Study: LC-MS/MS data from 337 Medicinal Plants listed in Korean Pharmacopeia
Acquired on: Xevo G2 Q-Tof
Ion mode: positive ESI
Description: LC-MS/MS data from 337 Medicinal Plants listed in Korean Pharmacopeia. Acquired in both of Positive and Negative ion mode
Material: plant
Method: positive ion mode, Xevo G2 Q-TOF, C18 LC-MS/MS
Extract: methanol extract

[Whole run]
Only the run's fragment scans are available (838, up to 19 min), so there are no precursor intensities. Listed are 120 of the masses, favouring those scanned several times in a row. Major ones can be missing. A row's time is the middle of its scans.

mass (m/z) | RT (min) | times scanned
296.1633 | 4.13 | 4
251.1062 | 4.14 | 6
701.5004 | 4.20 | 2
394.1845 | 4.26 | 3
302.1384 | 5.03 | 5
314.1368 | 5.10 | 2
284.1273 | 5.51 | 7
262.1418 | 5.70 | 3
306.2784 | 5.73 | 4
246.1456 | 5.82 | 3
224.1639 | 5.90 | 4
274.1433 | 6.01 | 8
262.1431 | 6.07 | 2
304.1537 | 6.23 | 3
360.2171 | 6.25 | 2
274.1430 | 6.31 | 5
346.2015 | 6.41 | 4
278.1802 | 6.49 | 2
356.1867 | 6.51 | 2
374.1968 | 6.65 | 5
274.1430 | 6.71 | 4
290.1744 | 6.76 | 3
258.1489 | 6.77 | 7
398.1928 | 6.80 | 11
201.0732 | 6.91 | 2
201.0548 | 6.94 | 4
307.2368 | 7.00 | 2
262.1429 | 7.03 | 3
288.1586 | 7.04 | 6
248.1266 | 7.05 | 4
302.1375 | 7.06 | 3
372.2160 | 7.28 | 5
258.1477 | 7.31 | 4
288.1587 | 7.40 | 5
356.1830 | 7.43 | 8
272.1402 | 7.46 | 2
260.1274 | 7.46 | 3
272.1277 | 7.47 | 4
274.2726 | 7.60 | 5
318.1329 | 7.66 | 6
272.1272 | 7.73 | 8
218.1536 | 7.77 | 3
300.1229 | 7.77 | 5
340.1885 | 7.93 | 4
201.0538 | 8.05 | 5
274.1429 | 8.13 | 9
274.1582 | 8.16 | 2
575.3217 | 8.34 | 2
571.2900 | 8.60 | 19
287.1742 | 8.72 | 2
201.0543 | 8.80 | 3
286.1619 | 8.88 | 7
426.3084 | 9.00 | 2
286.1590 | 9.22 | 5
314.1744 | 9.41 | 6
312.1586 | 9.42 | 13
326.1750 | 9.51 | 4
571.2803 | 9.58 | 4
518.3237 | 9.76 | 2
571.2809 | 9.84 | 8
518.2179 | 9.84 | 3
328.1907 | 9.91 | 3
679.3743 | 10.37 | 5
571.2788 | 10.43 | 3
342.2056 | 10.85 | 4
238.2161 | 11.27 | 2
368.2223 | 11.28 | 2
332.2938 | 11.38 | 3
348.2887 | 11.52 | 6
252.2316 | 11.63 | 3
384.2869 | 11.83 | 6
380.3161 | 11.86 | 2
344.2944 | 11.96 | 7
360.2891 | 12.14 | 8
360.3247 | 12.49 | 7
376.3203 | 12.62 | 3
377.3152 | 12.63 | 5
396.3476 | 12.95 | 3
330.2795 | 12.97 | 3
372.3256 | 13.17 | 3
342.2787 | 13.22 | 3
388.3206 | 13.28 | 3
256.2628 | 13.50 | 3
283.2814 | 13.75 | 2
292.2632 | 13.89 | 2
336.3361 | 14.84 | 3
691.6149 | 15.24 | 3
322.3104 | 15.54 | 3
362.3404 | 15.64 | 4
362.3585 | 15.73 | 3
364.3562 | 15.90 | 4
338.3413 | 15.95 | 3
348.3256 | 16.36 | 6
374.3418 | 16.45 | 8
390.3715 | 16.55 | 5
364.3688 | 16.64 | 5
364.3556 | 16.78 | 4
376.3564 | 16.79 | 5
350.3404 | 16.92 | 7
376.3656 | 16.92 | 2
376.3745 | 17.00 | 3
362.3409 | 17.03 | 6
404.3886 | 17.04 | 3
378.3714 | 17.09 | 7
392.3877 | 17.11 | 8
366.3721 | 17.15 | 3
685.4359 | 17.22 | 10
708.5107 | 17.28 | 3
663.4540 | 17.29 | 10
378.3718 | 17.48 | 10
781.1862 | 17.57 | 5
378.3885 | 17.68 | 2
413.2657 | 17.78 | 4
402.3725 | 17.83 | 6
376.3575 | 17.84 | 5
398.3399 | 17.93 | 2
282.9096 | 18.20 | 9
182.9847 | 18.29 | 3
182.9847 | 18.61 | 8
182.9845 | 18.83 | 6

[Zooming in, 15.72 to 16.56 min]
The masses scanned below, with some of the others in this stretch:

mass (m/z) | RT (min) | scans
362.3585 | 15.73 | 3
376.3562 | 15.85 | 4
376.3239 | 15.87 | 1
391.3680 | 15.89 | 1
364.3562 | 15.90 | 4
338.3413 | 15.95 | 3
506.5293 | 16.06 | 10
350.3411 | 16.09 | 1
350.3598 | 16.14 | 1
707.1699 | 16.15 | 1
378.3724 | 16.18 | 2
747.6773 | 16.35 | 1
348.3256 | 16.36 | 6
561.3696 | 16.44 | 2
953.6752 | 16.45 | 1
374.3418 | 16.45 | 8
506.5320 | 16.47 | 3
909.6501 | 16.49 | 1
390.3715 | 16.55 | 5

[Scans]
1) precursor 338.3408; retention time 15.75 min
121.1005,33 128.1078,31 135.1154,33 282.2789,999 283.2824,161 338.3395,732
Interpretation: Best ion formula, uncertain: C22H44NO+. A better scan would help confirm this.
Annotated peaks: 338.3395 = C22H44NO+ (precursor); 282.2789 = C18H36NO+ (C4H8 lost)

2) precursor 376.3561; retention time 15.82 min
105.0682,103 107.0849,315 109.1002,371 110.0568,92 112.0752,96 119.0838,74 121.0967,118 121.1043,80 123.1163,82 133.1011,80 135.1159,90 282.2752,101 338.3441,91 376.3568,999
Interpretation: Best ion formula, uncertain: C25H46NO+. A better scan would help confirm this.
Annotated peaks: 376.3568 = C25H46NO+ (precursor); 282.2752 = C18H36NO+ (C7H10 lost); 135.1159 = C10H15+; 133.1011 = C10H13+; 123.1163 = C9H15+; 119.0838 = C9H11+; 112.0752 = C6H10NO+; 109.1002 = C8H13+; 107.0849 = C8H11+; 105.0682 = C8H9+

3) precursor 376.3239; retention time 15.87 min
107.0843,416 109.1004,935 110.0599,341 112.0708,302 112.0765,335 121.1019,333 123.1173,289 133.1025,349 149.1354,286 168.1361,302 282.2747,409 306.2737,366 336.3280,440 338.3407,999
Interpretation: By mass alone: 123.1173 C9H15+, 109.1004 C8H13+.

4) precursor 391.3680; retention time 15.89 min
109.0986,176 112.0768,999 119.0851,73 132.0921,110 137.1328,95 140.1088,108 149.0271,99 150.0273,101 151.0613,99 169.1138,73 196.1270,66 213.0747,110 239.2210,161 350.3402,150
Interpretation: By mass alone: 137.1328 C10H17+, 119.0851 C9H11+.

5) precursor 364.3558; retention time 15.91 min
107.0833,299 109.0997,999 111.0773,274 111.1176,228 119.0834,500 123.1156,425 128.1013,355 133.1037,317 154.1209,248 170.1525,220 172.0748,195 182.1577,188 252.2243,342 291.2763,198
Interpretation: Best ion formula, uncertain: C24H46NO+.

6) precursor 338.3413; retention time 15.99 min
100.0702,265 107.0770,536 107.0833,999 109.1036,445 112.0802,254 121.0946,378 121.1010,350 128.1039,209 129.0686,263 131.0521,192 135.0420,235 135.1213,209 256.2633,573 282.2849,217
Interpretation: Best ion formula, uncertain: C22H44NO+. Much of the strong signal is not assigned to this ion.

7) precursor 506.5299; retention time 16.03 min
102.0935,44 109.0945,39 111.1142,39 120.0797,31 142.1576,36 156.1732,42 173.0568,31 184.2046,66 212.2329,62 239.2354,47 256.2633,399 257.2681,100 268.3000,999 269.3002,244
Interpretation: Tentatively N-[(Z)-octadec-9-enyl]hexadecanamide, CCCCCCCCC=CCCCCCCCCNC(=O)CCCCCCCCCCCCCCC or a related isomer (C34H67NO, [M+H]+). Class: Fatty Acyls.
Annotated peaks: 268.3000 = C18H38N+; 256.2633 = C16H34NO+; 239.2354 = C16H31O+; 184.2046 = C12H26N+; 156.1732 = C10H22N+

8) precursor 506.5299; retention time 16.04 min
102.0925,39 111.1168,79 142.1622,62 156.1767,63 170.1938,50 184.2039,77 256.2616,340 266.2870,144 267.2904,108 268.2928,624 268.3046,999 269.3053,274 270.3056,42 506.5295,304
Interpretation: Ion formula C34H68NO+; adduct and structure open. A better scan would help confirm this. Much of the strong signal is not assigned to this ion.

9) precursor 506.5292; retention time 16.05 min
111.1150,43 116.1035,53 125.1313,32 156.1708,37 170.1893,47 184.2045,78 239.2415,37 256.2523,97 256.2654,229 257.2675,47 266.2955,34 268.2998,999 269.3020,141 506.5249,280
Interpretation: Tentatively N-[(Z)-octadec-9-enyl]hexadecanamide, CCCCCCCCC=CCCCCCCCCNC(=O)CCCCCCCCCCCCCCC or a related isomer (C34H67NO, [M+H]+). Class: Fatty Acyls.
Annotated peaks: 506.5249 = C34H68NO+ (precursor); 268.2998 = C18H38N+; 184.2045 = C12H26N+; 170.1893 = C11H24N+; 111.1150 = C8H15+

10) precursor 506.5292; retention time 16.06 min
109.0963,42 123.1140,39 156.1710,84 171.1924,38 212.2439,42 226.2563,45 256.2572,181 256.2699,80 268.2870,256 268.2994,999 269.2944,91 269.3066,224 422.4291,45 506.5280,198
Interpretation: Tentatively N-[(Z)-octadec-9-enyl]hexadecanamide, CCCCCCCCC=CCCCCCCCCNC(=O)CCCCCCCCCCCCCCC or a related isomer (C34H67NO, [M+H]+). A better scan would help confirm this.
Annotated peaks: 506.5280 = C34H68NO+ (precursor); 268.2994 = C18H38N+

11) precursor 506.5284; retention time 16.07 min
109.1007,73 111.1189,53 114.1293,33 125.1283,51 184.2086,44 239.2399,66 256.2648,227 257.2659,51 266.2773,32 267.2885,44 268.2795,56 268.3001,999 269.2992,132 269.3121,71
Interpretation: By mass alone: 109.1007 C8H13+. Tentative formulas, best first: C34H68NO+ 0.34.

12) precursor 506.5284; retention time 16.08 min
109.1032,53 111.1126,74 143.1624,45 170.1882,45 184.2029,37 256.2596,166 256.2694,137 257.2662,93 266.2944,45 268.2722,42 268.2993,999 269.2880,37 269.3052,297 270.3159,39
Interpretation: Tentatively N-[(Z)-octadec-9-enyl]hexadecanamide, CCCCCCCCC=CCCCCCCCCNC(=O)CCCCCCCCCCCCCCC or a related isomer (C34H67NO, [M+H]+). Class: Fatty Acyls.
Annotated peaks: 268.2993 = C18H38N+; 170.1882 = C11H24N+

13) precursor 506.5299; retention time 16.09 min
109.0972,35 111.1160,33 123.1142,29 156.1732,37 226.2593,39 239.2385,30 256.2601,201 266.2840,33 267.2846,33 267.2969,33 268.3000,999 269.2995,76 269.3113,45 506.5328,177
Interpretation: Tentatively N-[(Z)-octadec-9-enyl]hexadecanamide, CCCCCCCCC=CCCCCCCCCNC(=O)CCCCCCCCCCCCCCC or a related isomer (C34H67NO, [M+H]+). Class: Fatty Acyls.
Annotated peaks: 268.3000 = C18H38N+; 256.2601 = C16H34NO+

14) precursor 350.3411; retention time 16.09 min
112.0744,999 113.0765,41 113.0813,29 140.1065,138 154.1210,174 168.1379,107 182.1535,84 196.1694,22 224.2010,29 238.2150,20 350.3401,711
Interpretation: Likely the lipid FA 18:1 amide of piperidine (C23H43NO, [M+H]+).
Annotated peaks: 350.3401 = C23H44NO+ (precursor); 182.1535 = C11H20NO+ (C12H24 lost); 168.1379 = C10H18NO+ (C13H26 lost); 154.1210 = C9H16NO+ (C14H28 lost); 140.1065 = C8H14NO+; 112.0744 = C6H10NO+

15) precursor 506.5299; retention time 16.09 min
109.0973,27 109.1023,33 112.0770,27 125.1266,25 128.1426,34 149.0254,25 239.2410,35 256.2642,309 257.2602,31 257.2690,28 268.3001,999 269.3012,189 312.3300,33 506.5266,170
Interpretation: Tentatively N-[(Z)-octadec-9-enyl]hexadecanamide, CCCCCCCCC=CCCCCCCCCNC(=O)CCCCCCCCCCCCCCC or a related isomer (C34H67NO, [M+H]+). Class: Fatty Acyls.
Annotated peaks: 506.5266 = C34H68NO+ (precursor); 268.3001 = C18H38N+; 256.2642 = C16H34NO+

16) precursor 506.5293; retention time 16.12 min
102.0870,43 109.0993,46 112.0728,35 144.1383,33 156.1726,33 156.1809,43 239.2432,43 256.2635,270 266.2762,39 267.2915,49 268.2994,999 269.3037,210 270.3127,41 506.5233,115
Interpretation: Tentatively N-[(Z)-octadec-9-enyl]hexadecanamide, CCCCCCCCC=CCCCCCCCCNC(=O)CCCCCCCCCCCCCCC or a related isomer (C34H67NO, [M+H]+). Class: Fatty Acyls.
Annotated peaks: 506.5233 = C34H68NO+ (precursor); 270.3127 = C18H40N+; 268.2994 = C18H38N+; 256.2635 = C16H34NO+; 109.0993 = C8H13+

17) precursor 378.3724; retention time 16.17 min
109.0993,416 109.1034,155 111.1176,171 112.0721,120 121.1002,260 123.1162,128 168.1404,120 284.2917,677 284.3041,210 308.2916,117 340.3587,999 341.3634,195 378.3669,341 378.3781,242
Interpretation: Best ion formula, uncertain: C25H48NO+.
Annotated peaks: 378.3669 = C25H48NO+ (precursor); 308.2916 = C20H38NO+ (C5H10 lost); 284.2917 = C18H38NO+ (C7H10 lost); 123.1162 = C9H15+; 121.1002 = C9H13+; 109.0993 = C8H13+

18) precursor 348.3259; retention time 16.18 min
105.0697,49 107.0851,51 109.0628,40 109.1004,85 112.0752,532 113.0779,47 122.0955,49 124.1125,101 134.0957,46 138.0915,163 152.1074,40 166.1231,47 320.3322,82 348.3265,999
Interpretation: Ion formula C23H42NO+; adduct and structure open. A better scan would help confirm this.
Annotated peaks: 348.3265 = C23H42NO+ (precursor); 166.1231 = C10H16NO+ (C13H26 lost); 152.1074 = C9H14NO+ (C14H28 lost); 138.0915 = C8H12NO+; 134.0957 = C9H12N+; 124.1125 = C8H14N+; 122.0955 = C8H12N+; 112.0752 = C6H10NO+; 109.1004 = C8H13+; 109.0628 = C7H9O+; 107.0851 = C8H11+; 105.0697 = C8H9+

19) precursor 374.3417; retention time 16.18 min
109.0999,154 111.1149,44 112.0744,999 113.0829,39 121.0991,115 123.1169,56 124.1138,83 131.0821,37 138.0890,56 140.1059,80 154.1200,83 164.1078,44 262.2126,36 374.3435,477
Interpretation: Best ion formula, uncertain: C25H44NO+.
Annotated peaks: 374.3435 = C25H44NO+ (precursor); 140.1059 = C8H14NO+; 123.1169 = C9H15+; 121.0991 = C9H13+; 112.0744 = C6H10NO+; 111.1149 = C8H15+; 109.0999 = C8H13+

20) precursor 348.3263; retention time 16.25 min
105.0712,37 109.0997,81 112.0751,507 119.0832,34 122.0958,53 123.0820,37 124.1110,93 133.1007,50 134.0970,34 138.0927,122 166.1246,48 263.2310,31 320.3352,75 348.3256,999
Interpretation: Ion formula C23H42NO+; adduct and structure open.
Annotated peaks: 348.3256 = C23H42NO+ (precursor); 134.0970 = C9H12N+; 133.1007 = C10H13+; 124.1110 = C8H14N+; 122.0958 = C8H12N+; 112.0751 = C6H10NO+; 109.0997 = C8H13+

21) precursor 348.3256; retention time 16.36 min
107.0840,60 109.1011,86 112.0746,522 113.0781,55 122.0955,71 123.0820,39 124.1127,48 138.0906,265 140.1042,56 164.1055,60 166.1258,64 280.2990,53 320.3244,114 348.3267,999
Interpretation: Best ion formula, uncertain: C23H42NO+. A better scan would help confirm this.
Annotated peaks: 348.3267 = C23H42NO+ (precursor); 280.2990 = C19H38N+ (C4H4O lost); 164.1055 = C10H14NO+ (C13H28 lost); 138.0906 = C8H12NO+; 124.1127 = C8H14N+; 122.0955 = C8H12N+; 112.0746 = C6H10NO+; 109.1011 = C8H13+; 107.0840 = C8H11+

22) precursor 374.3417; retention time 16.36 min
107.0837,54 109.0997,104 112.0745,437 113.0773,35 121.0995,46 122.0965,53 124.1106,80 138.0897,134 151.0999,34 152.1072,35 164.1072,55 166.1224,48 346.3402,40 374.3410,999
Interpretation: Best ion formula, uncertain: C25H44NO+.
Annotated peaks: 374.3410 = C25H44NO+ (precursor); 166.1224 = C10H16NO+; 164.1072 = C10H14NO+; 152.1072 = C9H14NO+; 138.0897 = C8H12NO+; 124.1106 = C8H14N+; 122.0965 = C8H12N+; 121.0995 = C9H13+; 112.0745 = C6H10NO+; 109.0997 = C8H13+; 107.0837 = C8H11+

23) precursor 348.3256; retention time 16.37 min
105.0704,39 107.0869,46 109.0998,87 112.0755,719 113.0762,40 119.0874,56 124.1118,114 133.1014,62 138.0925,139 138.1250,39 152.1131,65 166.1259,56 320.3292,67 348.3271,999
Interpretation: Ion formula C23H42NO+; adduct and structure open.
Annotated peaks: 348.3271 = C23H42NO+ (precursor); 320.3292 = C22H42N+ (CO lost); 133.1014 = C10H13+; 124.1118 = C8H14N+; 112.0755 = C6H10NO+; 109.0998 = C8H13+; 105.0704 = C8H9+

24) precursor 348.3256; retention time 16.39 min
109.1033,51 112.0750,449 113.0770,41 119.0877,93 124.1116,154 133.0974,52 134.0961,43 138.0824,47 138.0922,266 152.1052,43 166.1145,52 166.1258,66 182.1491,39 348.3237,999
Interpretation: Best ion formula, uncertain: C23H42NO+.

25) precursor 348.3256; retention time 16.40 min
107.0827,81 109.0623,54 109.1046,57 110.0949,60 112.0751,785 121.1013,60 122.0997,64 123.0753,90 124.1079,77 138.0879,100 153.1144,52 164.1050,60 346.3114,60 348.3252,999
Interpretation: Best ion formula, uncertain: C23H42NO+.
Annotated peaks: 348.3252 = C23H42NO+ (precursor); 164.1050 = C10H14NO+ (C13H28 lost); 121.1013 = C9H13+; 112.0751 = C6H10NO+; 110.0949 = C7H12N+

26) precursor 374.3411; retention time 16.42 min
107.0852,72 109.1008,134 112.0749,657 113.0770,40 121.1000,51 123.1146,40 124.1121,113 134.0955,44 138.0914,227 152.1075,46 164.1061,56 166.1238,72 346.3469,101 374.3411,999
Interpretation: Best ion formula, uncertain: C25H44NO+.
Annotated peaks: 374.3411 = C25H44NO+ (precursor); 346.3469 = C24H44N+ (CO lost); 164.1061 = C10H14NO+; 138.0914 = C8H12NO+; 134.0955 = C9H12N+; 124.1121 = C8H14N+; 121.1000 = C9H13+; 112.0749 = C6H10NO+; 109.1008 = C8H13+; 107.0852 = C8H11+

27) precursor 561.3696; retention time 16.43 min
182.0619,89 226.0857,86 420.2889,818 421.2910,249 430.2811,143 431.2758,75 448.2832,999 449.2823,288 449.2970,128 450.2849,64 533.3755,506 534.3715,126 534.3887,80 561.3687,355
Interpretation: Precursor loses CO to 533.3755. Tentative formulas, best first: C32H53N2O4S+ 0.11.

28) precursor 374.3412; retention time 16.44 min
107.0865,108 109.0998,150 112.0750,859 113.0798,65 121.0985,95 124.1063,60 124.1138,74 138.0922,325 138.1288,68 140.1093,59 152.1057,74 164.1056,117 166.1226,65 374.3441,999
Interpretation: By mass alone: 166.1226 C10H16NO+.

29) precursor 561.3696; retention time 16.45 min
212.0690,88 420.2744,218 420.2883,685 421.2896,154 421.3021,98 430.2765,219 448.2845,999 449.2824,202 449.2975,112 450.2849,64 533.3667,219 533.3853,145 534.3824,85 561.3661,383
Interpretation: Tentative formulas, best first: C32H53N2O4S+ 0.10.

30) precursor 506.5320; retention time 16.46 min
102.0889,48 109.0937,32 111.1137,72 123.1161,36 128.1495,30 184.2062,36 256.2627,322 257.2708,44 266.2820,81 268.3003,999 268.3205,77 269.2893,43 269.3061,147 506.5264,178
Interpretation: Tentative formulas, best first: C34H68NO+ 0.43.

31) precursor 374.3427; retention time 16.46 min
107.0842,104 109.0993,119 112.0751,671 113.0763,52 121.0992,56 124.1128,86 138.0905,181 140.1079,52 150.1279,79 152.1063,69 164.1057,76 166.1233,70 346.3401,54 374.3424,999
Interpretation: Best ion formula, uncertain: C25H44NO+.
Annotated peaks: 374.3424 = C25H44NO+ (precursor); 164.1057 = C10H14NO+; 152.1063 = C9H14NO+; 150.1279 = C10H16N+; 138.0905 = C8H12NO+; 121.0992 = C9H13+; 112.0751 = C6H10NO+; 109.0993 = C8H13+; 107.0842 = C8H11+

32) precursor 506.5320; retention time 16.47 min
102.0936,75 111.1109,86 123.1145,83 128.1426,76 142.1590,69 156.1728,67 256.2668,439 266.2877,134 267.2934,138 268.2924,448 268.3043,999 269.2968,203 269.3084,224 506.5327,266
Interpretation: By mass alone: 156.1728 C10H22N+, 142.1590 C9H20N+, 128.1426 C8H18N+.

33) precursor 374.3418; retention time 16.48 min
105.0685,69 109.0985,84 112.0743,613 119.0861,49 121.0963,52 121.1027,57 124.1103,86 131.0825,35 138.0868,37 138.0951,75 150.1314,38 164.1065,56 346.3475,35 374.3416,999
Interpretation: Tentative formulas, best first: C25H44NO+ 0.63. Top candidate: [M+H]+ of C25H43NO. Under C25H44NO+: assigned product ions: 346.3475 C24H44N+, 164.1065 C10H14NO+, 124.1103 C8H14N+, 119.0861 C9H11+, 112.0743 C6H10NO+, 105.0685 C8H9+.

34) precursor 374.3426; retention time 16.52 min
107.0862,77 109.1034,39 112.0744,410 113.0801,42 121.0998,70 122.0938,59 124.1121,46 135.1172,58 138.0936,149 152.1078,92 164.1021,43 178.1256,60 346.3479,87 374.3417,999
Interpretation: Precursor loses CO to 346.3479. By mass alone: 135.1172 C10H15+, 124.1121 C8H14N+, 107.0862 C8H11+.

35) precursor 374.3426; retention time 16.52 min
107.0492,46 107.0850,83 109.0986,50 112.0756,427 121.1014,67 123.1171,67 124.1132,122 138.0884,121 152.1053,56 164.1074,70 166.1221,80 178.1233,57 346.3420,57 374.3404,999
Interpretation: Best ion formula, uncertain: C25H44NO+.
Annotated peaks: 374.3404 = C25H44NO+ (precursor); 346.3420 = C24H44N+ (CO lost); 166.1221 = C10H16NO+; 164.1074 = C10H14NO+; 152.1053 = C9H14NO+; 123.1171 = C9H15+; 121.1014 = C9H13+; 112.0756 = C6H10NO+; 107.0850 = C8H11+; 107.0492 = C7H7O+

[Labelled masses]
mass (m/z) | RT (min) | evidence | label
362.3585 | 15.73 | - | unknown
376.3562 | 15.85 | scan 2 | tentatively C25H46NO+
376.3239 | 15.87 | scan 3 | unknown
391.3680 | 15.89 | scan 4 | unknown
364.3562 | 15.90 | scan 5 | tentatively C24H46NO+
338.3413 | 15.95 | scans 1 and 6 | tentatively C22H44NO+
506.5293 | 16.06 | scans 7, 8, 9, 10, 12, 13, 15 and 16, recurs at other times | tentatively N-[(Z)-octadec-9-enyl]hexadecanamide or an isomer, C34H67NO [M+H]+ (perhaps background, or a peak's tail)
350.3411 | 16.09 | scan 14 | likely FA 18:1 amide of piperidine, C23H43NO [M+H]+
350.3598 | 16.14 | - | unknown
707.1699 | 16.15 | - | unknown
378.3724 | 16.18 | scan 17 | tentatively C25H48NO+
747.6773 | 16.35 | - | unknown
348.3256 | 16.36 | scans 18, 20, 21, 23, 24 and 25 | probably C23H42NO+
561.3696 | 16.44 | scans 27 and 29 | unknown
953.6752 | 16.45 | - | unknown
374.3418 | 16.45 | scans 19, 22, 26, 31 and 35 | tentatively C25H44NO+
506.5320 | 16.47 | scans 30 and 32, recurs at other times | unknown (perhaps background, or a peak's tail)
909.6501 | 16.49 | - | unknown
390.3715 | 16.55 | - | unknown